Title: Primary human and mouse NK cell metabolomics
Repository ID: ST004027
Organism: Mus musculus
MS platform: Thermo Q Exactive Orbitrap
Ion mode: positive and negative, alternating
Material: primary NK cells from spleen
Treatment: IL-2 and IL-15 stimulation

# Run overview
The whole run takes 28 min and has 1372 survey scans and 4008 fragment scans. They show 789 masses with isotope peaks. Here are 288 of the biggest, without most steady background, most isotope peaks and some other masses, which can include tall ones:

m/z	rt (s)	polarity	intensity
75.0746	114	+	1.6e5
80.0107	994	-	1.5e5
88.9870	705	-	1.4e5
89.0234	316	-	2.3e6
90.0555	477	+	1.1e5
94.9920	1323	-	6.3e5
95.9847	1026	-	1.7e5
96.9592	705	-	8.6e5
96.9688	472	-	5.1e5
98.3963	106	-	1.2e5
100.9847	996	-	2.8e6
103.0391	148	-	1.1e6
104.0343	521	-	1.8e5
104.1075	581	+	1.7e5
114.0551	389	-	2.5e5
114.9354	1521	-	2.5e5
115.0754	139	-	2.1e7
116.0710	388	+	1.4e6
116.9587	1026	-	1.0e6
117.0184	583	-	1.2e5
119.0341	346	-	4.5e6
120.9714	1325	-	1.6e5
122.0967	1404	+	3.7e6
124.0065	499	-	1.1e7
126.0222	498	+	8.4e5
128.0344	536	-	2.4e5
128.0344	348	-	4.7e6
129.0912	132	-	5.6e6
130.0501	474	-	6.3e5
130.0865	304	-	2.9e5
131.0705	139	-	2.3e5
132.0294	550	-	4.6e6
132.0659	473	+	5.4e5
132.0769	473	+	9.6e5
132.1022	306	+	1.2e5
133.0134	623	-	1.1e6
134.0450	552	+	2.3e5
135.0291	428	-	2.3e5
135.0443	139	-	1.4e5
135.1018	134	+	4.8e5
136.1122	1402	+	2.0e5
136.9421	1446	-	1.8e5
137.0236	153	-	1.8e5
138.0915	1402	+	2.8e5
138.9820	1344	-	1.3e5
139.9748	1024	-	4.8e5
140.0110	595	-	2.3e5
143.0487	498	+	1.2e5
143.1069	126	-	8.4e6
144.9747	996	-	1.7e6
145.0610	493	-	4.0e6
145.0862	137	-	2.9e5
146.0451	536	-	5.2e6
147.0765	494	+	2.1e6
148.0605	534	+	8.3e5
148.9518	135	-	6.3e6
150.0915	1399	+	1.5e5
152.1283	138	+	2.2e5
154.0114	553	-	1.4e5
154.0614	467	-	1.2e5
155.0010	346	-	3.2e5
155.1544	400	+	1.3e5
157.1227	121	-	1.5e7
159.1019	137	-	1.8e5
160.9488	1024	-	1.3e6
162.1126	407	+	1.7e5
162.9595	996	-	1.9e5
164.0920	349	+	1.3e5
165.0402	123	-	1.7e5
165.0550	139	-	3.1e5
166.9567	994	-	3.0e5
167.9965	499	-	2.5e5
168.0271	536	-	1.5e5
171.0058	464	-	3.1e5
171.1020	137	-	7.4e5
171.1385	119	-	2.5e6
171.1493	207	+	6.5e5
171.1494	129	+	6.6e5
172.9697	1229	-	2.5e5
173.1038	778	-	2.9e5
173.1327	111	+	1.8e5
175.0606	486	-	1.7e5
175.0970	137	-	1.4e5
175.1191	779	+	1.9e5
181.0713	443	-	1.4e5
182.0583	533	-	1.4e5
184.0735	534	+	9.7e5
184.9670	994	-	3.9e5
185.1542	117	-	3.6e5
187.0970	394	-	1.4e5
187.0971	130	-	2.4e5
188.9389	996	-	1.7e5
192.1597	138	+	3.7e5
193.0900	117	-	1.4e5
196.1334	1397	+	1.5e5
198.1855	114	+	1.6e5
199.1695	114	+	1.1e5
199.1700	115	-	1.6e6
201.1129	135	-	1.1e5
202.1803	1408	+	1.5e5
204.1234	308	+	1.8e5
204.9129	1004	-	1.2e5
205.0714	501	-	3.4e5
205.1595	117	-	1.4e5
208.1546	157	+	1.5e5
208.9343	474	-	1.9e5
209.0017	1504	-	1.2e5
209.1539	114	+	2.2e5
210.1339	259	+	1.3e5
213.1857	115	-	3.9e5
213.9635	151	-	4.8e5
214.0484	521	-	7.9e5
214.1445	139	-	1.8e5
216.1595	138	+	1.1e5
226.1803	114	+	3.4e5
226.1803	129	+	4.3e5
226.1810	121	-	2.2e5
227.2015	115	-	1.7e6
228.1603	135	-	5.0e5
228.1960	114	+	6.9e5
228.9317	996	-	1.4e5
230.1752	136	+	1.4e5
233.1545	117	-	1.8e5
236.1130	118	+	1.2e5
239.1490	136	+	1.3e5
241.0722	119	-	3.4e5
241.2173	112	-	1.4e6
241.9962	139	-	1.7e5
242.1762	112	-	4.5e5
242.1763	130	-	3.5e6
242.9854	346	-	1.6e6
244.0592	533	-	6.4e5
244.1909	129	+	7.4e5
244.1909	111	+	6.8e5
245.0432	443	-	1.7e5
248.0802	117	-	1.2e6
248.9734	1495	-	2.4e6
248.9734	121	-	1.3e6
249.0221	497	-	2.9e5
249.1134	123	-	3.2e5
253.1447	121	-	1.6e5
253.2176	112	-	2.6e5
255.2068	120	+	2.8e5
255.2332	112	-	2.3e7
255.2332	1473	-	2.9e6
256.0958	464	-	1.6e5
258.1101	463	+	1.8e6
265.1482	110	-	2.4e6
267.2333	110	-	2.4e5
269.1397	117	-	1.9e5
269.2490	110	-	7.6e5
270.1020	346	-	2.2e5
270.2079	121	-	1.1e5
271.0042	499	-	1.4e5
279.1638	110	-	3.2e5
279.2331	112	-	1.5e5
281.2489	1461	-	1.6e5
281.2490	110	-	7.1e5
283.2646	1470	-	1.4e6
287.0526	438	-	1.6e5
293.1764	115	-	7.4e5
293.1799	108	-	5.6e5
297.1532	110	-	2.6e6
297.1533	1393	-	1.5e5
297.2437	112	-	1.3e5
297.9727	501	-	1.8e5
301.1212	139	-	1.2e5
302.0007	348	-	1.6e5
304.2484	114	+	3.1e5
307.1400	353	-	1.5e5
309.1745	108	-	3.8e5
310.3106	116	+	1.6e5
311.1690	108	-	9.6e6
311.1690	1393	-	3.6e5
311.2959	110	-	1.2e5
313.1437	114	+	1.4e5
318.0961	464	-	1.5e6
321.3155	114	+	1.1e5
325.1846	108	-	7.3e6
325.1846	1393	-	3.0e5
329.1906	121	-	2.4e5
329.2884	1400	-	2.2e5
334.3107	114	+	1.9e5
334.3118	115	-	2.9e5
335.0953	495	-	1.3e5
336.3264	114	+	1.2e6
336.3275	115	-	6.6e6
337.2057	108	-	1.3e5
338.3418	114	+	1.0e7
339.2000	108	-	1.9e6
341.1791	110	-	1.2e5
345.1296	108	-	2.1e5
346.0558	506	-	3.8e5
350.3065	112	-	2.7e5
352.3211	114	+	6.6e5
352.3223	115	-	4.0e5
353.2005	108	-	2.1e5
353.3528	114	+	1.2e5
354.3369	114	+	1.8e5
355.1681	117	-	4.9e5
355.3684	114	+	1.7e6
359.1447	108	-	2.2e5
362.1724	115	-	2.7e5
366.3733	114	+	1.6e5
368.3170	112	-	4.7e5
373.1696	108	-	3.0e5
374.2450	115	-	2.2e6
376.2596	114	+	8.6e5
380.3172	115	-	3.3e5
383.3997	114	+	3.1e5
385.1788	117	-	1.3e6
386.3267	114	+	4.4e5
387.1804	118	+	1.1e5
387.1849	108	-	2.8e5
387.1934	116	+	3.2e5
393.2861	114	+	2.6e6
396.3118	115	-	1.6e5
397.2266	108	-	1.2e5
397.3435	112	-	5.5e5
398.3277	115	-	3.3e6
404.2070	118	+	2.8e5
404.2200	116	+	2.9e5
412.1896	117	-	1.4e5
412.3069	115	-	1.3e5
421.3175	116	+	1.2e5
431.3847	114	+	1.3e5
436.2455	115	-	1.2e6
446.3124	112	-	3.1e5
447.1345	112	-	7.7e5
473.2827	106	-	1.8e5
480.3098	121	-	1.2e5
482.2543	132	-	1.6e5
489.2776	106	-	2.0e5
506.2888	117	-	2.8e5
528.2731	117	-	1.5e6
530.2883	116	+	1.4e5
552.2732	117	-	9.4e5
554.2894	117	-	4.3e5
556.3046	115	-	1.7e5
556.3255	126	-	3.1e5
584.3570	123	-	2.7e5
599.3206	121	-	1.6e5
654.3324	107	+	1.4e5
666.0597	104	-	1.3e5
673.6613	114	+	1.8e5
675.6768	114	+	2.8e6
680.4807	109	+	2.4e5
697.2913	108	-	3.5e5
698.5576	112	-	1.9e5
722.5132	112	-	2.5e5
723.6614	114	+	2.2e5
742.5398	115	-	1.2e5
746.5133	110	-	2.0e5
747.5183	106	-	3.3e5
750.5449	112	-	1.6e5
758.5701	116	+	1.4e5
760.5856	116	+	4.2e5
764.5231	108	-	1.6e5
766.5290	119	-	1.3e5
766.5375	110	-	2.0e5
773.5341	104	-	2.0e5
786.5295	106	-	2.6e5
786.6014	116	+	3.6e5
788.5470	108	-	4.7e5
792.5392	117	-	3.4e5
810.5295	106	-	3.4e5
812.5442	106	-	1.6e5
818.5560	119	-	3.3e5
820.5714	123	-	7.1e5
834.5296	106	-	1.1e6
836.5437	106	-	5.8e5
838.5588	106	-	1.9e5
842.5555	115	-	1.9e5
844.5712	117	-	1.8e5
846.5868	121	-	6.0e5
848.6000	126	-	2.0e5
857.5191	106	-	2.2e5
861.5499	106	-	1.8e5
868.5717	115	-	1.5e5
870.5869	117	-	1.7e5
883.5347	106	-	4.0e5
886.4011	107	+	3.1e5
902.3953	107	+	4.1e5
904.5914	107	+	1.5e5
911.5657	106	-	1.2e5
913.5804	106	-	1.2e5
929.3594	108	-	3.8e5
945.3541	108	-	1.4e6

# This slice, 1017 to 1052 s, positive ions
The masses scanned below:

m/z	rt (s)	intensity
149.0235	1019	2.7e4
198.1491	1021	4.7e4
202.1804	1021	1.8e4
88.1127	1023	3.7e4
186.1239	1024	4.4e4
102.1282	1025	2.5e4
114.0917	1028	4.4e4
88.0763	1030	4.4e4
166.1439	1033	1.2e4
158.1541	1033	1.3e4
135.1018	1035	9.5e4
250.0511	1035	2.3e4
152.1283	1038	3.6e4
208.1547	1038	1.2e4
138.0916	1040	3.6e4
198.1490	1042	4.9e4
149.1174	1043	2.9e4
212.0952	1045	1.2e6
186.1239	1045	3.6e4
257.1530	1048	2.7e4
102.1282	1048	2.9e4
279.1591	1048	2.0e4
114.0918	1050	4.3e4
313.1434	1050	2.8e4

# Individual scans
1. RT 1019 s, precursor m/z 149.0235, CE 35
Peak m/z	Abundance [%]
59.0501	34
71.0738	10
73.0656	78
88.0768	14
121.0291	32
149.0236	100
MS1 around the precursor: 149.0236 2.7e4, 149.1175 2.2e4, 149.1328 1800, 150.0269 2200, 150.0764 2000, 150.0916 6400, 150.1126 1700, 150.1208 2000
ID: Best ion formula, uncertain: C8H5O3+. This scan alone may not settle the call. Much of the strong signal is not assigned to this ion. The spectrum may be mixed.

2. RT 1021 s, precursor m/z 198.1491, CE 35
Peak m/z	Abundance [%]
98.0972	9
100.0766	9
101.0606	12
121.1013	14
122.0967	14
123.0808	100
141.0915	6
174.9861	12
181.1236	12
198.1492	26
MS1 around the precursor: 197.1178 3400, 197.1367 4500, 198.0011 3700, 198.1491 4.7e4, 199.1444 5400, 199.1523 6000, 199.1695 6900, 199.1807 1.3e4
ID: The ion is C11H20NO2+. Confidence 0.99.
Fragment ions:
98.0972 = C6H12N+
100.0766 = C5H10NO+ (loss of C6H10O)
101.0606 = C5H9O2+ (loss of C6H11N)
121.1013 = C9H13+ (loss of C2H7NO2)
122.0967 = C8H12N+ (loss of C3H8O2)
123.0808 = C8H11O+ (loss of C3H9NO)
141.0915 = C8H13O2+ (loss of C3H7N)
181.1236 = C11H17O2+ (loss of NH3)
198.1492 = C11H20NO2+ precursor

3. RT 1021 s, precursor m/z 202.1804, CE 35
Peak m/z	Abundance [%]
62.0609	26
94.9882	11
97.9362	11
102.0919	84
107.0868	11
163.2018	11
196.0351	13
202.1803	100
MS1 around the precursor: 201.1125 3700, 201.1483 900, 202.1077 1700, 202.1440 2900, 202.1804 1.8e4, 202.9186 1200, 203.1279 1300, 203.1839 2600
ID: The ion is C11H24NO2+. Confidence 0.99.
Fragment ions:
62.0609 = C2H8NO+
102.0919 = C5H12NO+
107.0868 = C8H11+
202.1803 = C11H24NO2+ precursor

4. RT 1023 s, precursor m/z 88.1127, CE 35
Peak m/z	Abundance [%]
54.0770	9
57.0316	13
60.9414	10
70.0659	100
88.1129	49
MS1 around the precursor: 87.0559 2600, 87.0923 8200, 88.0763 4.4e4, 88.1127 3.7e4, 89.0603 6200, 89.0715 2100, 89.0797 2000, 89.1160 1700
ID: Best ion formula, uncertain: C5H14N+. The spectrum may be mixed.

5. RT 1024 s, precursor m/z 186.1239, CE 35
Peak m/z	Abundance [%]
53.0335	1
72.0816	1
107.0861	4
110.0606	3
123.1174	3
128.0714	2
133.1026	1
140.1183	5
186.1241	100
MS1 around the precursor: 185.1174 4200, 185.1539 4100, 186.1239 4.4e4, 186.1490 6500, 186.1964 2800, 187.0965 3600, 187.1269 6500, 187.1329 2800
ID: Best ion formula, uncertain: C8H16N3O2+. The call may need more than this one scan. Confidence 0.71.
Fragment ions:
72.0816 = C4H10N+
110.0606 = C6H8NO+ (loss of C2H8N2O)
128.0714 = C6H10NO2+ (loss of C2H6N2)
140.1183 = C7H14N3+ (loss of CH2O2)
186.1241 = C8H16N3O2+ precursor

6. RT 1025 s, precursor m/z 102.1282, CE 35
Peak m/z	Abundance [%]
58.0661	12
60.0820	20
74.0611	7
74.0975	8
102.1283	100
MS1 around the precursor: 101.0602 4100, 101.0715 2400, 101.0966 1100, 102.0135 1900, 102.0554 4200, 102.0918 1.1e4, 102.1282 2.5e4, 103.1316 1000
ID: The ion is C6H16N+. Confidence 1.00. Likely class: Organonitrogen compounds.
Fragment ions:
58.0661 = C3H8N+ (loss of C3H8)
60.0820 = C3H10N+ (loss of C3H6)
74.0975 = C4H12N+ (loss of C2H4)
102.1283 = C6H16N+ precursor

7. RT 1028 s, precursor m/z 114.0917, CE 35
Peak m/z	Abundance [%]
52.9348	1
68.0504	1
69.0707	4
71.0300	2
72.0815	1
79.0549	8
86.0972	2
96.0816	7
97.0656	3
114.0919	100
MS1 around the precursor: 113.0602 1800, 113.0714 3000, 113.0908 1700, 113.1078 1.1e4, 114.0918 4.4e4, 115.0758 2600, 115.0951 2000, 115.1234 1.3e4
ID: Ion C6H12NO+, likely [M+H]+ of C6H11NO; structure open. Confidence 0.89.
Fragment ions:
68.0504 = C4H6N+ (loss of C2H6O)
69.0707 = C5H9+ (loss of CH3NO)
72.0815 = C4H10N+ (loss of C2H2O)
79.0549 = C6H7+ (loss of H2O + NH3)
86.0972 = C5H12N+ (loss of CO)
96.0816 = C6H10N+ (loss of H2O)
97.0656 = C6H9O+ (loss of NH3)
114.0919 = C6H12NO+ precursor
Possible structures for C6H11NO [M+H]+ (probability):
Caprolactam, OC1=NCCCCC1, p=0.35
something else, p=0.65

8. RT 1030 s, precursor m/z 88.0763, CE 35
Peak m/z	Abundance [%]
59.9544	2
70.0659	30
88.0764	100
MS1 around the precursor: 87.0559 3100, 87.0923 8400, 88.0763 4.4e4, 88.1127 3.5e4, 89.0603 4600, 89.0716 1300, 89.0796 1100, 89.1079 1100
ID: Ion C4H10NO+, likely [M+H]+ of C4H9NO; structure open. This scan alone may not settle the call. Confidence 0.80.
Fragment ions:
70.0659 = C4H8N+ (loss of H2O)
88.0764 = C4H10NO+ precursor
Possible structures for C4H9NO [M+H]+ (probability):
Dimethylacetamide, CC(=O)N(C)C, p=0.11
1-hydroxy-2,2-dimethylaziridine, CC1(C)CN1O, p=0.05
Isobutyramide, CC(C)C(N)=O, p=0.04
something else, p=0.80

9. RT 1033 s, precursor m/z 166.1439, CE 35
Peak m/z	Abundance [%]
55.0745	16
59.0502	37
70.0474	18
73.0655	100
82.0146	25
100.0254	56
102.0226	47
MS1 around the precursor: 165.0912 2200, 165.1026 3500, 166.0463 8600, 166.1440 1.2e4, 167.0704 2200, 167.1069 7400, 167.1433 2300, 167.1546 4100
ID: Ion C7H20NO3+, likely [M+NH4]+ of C7H16O3; structure open. The spectrum may be mixed.

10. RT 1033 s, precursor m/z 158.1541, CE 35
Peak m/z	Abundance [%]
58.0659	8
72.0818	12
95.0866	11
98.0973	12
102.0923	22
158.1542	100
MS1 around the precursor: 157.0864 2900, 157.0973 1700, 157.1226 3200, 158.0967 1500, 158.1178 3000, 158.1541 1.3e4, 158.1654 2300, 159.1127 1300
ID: Ion C9H20NO+, likely [M+H]+ of C9H19NO; structure open. Confidence 0.75.
Fragment ions:
58.0659 = C3H8N+
72.0818 = C4H10N+ (loss of C5H10O)
95.0866 = C7H11+
98.0973 = C6H12N+ (loss of C3H8O)
102.0923 = C5H12NO+ (loss of C4H8)
158.1542 = C9H20NO+ precursor

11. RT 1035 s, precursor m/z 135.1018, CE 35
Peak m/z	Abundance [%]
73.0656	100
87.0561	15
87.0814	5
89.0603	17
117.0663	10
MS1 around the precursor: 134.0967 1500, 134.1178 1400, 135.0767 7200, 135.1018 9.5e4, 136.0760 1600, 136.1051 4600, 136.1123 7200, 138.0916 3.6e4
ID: Tentatively 2-(2-Ethoxyethoxy)ethanol, CCOCCOCCO or a related isomer (C6H14O3, [M+H]+). Confidence 0.52.
Fragment ions:
73.0656 = C4H9O+ (loss of C2H6O2)
87.0814 = C5H11O+ (loss of CH4O2)
89.0603 = C4H9O2+ (loss of C2H6O)
Possible structures for C6H14O3 [M+H]+ (probability):
2-(2-Ethoxyethoxy)ethanol, CCOCCOCCO, p=0.46
something else, p=0.54

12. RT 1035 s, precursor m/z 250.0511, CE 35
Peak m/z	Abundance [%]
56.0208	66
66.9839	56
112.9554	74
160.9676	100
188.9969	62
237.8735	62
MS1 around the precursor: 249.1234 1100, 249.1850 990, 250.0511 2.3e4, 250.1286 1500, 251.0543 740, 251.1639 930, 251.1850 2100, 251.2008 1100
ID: Likely inorganic or metal-containing ion. Confidence 0.65.

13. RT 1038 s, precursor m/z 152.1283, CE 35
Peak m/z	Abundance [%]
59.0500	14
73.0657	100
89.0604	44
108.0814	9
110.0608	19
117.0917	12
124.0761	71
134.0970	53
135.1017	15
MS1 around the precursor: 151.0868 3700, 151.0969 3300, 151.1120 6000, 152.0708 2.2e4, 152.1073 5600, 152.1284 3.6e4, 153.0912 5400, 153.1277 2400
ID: Tentatively 2-(2-Ethoxyethoxy)ethanol, CCOCCOCCO or a related isomer (C6H14O3, [M+NH4]+). Confidence 0.52.
Fragment ions:
59.0500 = C3H7O+
73.0657 = C4H9O+
89.0604 = C4H9O2+
117.0917 = C6H13O2+ (loss of H2O + NH3)
Possible structures for C6H14O3 [M+NH4]+ (probability):
2-(2-Ethoxyethoxy)ethanol, CCOCCOCCO, p=0.49
something else, p=0.51

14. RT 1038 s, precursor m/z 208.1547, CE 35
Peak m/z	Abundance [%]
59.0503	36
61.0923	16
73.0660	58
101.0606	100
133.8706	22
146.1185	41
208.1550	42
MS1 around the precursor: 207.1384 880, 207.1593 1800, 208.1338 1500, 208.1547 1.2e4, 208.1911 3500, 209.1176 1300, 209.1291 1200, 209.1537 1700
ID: Best ion formula, uncertain: C9H22NO4+. Confidence 0.65.
Fragment ions:
59.0503 = C3H7O+
73.0660 = C4H9O+
101.0606 = C5H9O2+
208.1550 = C9H22NO4+ precursor

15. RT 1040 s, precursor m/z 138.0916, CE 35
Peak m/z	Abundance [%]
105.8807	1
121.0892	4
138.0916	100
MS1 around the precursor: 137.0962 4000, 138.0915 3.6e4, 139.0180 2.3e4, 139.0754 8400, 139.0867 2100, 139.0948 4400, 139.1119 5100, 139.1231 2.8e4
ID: Best ion formula, uncertain: C8H12NO+. This scan alone may not settle the call. Confidence 0.70.

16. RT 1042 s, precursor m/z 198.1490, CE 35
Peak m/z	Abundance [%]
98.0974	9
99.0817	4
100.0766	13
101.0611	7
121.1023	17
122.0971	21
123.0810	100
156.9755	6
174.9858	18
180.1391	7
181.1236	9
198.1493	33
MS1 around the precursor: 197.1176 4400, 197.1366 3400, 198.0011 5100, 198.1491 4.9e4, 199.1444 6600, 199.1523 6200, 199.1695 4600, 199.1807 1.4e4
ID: The ion is C11H20NO2+. Confidence 0.99.
Fragment ions:
98.0974 = C6H12N+
99.0817 = C6H11O+ (loss of C5H9NO)
100.0766 = C5H10NO+ (loss of C6H10O)
101.0611 = C5H9O2+ (loss of C6H11N)
121.1023 = C9H13+ (loss of C2H7NO2)
122.0971 = C8H12N+ (loss of C3H8O2)
123.0810 = C8H11O+ (loss of C3H9NO)
180.1391 = C11H18NO+ (loss of H2O)
181.1236 = C11H17O2+ (loss of NH3)
198.1493 = C11H20NO2+ precursor

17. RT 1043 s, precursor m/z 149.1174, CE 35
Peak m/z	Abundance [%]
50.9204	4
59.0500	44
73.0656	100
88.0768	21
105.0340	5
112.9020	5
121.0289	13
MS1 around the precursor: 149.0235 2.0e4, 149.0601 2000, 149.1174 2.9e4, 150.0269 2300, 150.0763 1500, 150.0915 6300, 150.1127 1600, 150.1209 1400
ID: Ion C7H17O3+, likely [M+H]+ of C7H16O3; structure open. Confidence 0.97.
Fragment ions:
59.0500 = C3H7O+ (loss of C4H10O2)
73.0656 = C4H9O+ (loss of C3H8O2)
Possible structures for C7H16O3 [M+H]+ (probability):
1-(1-methoxypropan-2-yloxy)propan-2-ol, COCC(C)OCC(C)O, p=0.10
2-(2-methoxypropoxy)propan-1-ol, COC(C)COC(C)CO, p=0.03
something else, p=0.87

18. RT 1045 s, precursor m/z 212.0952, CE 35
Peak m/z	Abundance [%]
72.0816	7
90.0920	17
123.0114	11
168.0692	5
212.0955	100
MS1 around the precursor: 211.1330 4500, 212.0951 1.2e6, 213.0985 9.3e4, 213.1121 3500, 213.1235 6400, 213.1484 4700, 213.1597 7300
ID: The ion is C7H18NO4S+. Confidence 1.00. Likely class: Organic sulfonic acids and derivatives.
Fragment ions:
72.0816 = C4H10N+
90.0920 = C4H12NO+
123.0114 = C3H7O3S+ (loss of C4H11NO)
168.0692 = C5H14NO3S+ (loss of C2H4O)
212.0955 = C7H18NO4S+ precursor

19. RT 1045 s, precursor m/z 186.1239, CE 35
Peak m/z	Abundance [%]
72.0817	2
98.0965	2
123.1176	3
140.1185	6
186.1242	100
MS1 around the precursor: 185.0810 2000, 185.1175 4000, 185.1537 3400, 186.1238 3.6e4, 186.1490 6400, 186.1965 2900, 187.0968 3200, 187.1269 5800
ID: Best ion formula, uncertain: C8H16N3O2+. Confidence 0.65.
Fragment ions:
72.0817 = C4H10N+
98.0965 = C6H12N+ (loss of C2H4N2O2)
140.1185 = C7H14N3+ (loss of CH2O2)
186.1242 = C8H16N3O2+ precursor
Possible structures for C8H15N3O2 [M+H]+ (probability):
2-(2-amino-5,6-dihydro-4H-pyrimidin-1-yl)butanoic acid, CCC(C(=O)O)N1CCCN=C1N, p=0.10
2-(2-amino-4,5-dihydroimidazol-1-yl)-3-methylbutanoic acid, CC(C)C(C(=O)O)N1CCN=C1N, p=0.03
CCCN(C)C1=CC(=O)C(O)NN1, p=0.03
something else, p=0.84

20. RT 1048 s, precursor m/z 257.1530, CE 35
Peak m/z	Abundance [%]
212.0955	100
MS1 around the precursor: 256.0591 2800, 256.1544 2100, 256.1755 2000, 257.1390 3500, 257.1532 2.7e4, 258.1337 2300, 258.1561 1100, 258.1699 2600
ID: Best ion formula, uncertain: C12H21N2O4+. Another ion of the same compound would help confirm this. Much of the strong signal is not assigned to this ion.

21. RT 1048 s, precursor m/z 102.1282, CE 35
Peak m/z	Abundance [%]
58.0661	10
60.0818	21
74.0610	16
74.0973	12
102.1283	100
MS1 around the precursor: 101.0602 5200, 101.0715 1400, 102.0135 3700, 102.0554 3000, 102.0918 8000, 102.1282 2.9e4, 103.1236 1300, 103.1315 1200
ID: The ion is C6H16N+. Confidence 1.00.
Fragment ions:
58.0661 = C3H8N+ (loss of C3H8)
60.0818 = C3H10N+ (loss of C3H6)
74.0973 = C4H12N+ (loss of C2H4)
102.1283 = C6H16N+ precursor

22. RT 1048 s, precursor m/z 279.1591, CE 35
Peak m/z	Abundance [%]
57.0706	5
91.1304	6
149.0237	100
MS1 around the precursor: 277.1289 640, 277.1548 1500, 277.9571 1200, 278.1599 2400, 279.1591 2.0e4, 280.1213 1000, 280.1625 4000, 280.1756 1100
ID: Tentatively Dibutyl phthalate, CCCCOC(=O)c1ccccc1C(=O)OCCCC or a related isomer (C16H22O4, [M+H]+). Confidence 0.52. Likely class: Benzene and substituted derivatives.
Fragment ions:
57.0706 = C4H9+
149.0237 = C8H5O3+
Possible structures for C16H22O4 [M+H]+ (probability):
Dibutyl phthalate, CCCCOC(=O)c1ccccc1C(=O)OCCCC, p=0.41
Diisobutyl phthalate, CC(C)COC(=O)c1ccccc1C(=O)OCC(C)C, p=0.10
Octyl hydrogen phthalate, CCCCCCCCOC(=O)c1ccccc1C(=O)O, p=0.07
something else, p=0.42

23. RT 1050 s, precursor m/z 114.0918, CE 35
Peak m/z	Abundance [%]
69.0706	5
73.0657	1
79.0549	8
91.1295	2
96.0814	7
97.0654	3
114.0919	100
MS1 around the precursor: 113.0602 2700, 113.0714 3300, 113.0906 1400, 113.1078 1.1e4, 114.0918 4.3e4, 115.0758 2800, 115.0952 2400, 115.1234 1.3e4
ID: The ion is C6H12NO+. Confidence 1.00.
Fragment ions:
69.0706 = C5H9+ (loss of CH3NO)
73.0657 = C4H9O+ (loss of C2H3N)
79.0549 = C6H7+ (loss of H2O + NH3)
96.0814 = C6H10N+ (loss of H2O)
97.0654 = C6H9O+ (loss of NH3)
114.0919 = C6H12NO+ precursor

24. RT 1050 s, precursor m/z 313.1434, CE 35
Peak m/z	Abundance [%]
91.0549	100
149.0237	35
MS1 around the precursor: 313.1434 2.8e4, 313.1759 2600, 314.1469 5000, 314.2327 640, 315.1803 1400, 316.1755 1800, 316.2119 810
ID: [M+H]+ of C19H20O4; probably Benzyl butyl phthalate, CCCCOC(=O)c1ccccc1C(=O)OCc1ccccc1 or a near isomer. Confidence 0.86.
Fragment ions:
91.0549 = C7H7+
149.0237 = C8H5O3+

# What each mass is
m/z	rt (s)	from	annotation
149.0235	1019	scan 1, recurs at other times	tentatively C8H5O3+ (the spectrum may be mixed) (perhaps background, or a peak's tail)
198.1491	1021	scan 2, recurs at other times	C11H20NO2+ (perhaps background, or a peak's tail)
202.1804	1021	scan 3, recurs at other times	C11H24NO2+ (perhaps background, or a peak's tail)
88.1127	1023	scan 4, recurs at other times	tentatively C5H14N+ (the spectrum may be mixed) (perhaps background, or a peak's tail)
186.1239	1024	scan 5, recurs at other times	tentatively C8H16N3O2+ (perhaps background, or a peak's tail)
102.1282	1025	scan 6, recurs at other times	C6H16N+ (perhaps background, or a peak's tail)
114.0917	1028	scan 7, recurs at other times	probably C6H11NO [M+H]+ (perhaps background, or a peak's tail)
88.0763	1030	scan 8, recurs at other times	probably C4H9NO [M+H]+ (perhaps background, or a peak's tail)
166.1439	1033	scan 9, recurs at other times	probably C7H16O3 [M+NH4]+ (the spectrum may be mixed) (perhaps background, or a peak's tail)
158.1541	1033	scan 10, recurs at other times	probably C9H19NO [M+H]+ (perhaps background, or a peak's tail)
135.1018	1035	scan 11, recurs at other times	tentatively 2-(2-Ethoxyethoxy)ethanol or an isomer, C6H14O3 [M+H]+, usually a lab contaminant (perhaps background, or a peak's tail)
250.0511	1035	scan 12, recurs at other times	probably an inorganic or metal-containing ion (perhaps background, or a peak's tail)
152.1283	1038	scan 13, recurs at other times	tentatively 2-(2-Ethoxyethoxy)ethanol or an isomer, C6H14O3 [M+NH4]+, usually a lab contaminant (perhaps background, or a peak's tail)
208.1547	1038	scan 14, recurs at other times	tentatively C9H22NO4+ (perhaps background, or a peak's tail)
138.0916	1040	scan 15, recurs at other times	tentatively C8H12NO+ (perhaps background, or a peak's tail)
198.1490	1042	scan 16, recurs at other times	C11H20NO2+ (perhaps background, or a peak's tail)
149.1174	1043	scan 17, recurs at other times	probably C7H16O3 [M+H]+ (perhaps background, or a peak's tail)
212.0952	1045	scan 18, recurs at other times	C7H18NO4S+ (perhaps background, or a peak's tail)
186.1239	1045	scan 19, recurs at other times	tentatively C8H16N3O2+ (perhaps background, or a peak's tail)
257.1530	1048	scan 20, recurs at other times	tentatively C12H21N2O4+ (the spectrum may be mixed) (perhaps background, or a peak's tail)
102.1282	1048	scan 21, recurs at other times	C6H16N+ (perhaps background, or a peak's tail)
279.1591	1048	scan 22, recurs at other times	tentatively Dibutyl phthalate or an isomer, C16H22O4 [M+H]+, usually a lab contaminant (perhaps background, or a peak's tail)
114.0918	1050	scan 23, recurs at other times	C6H12NO+ (perhaps background, or a peak's tail)
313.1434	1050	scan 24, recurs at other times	likely Benzyl butyl phthalate or an isomer, C19H20O4 [M+H]+, usually a lab contaminant (perhaps background, or a peak's tail)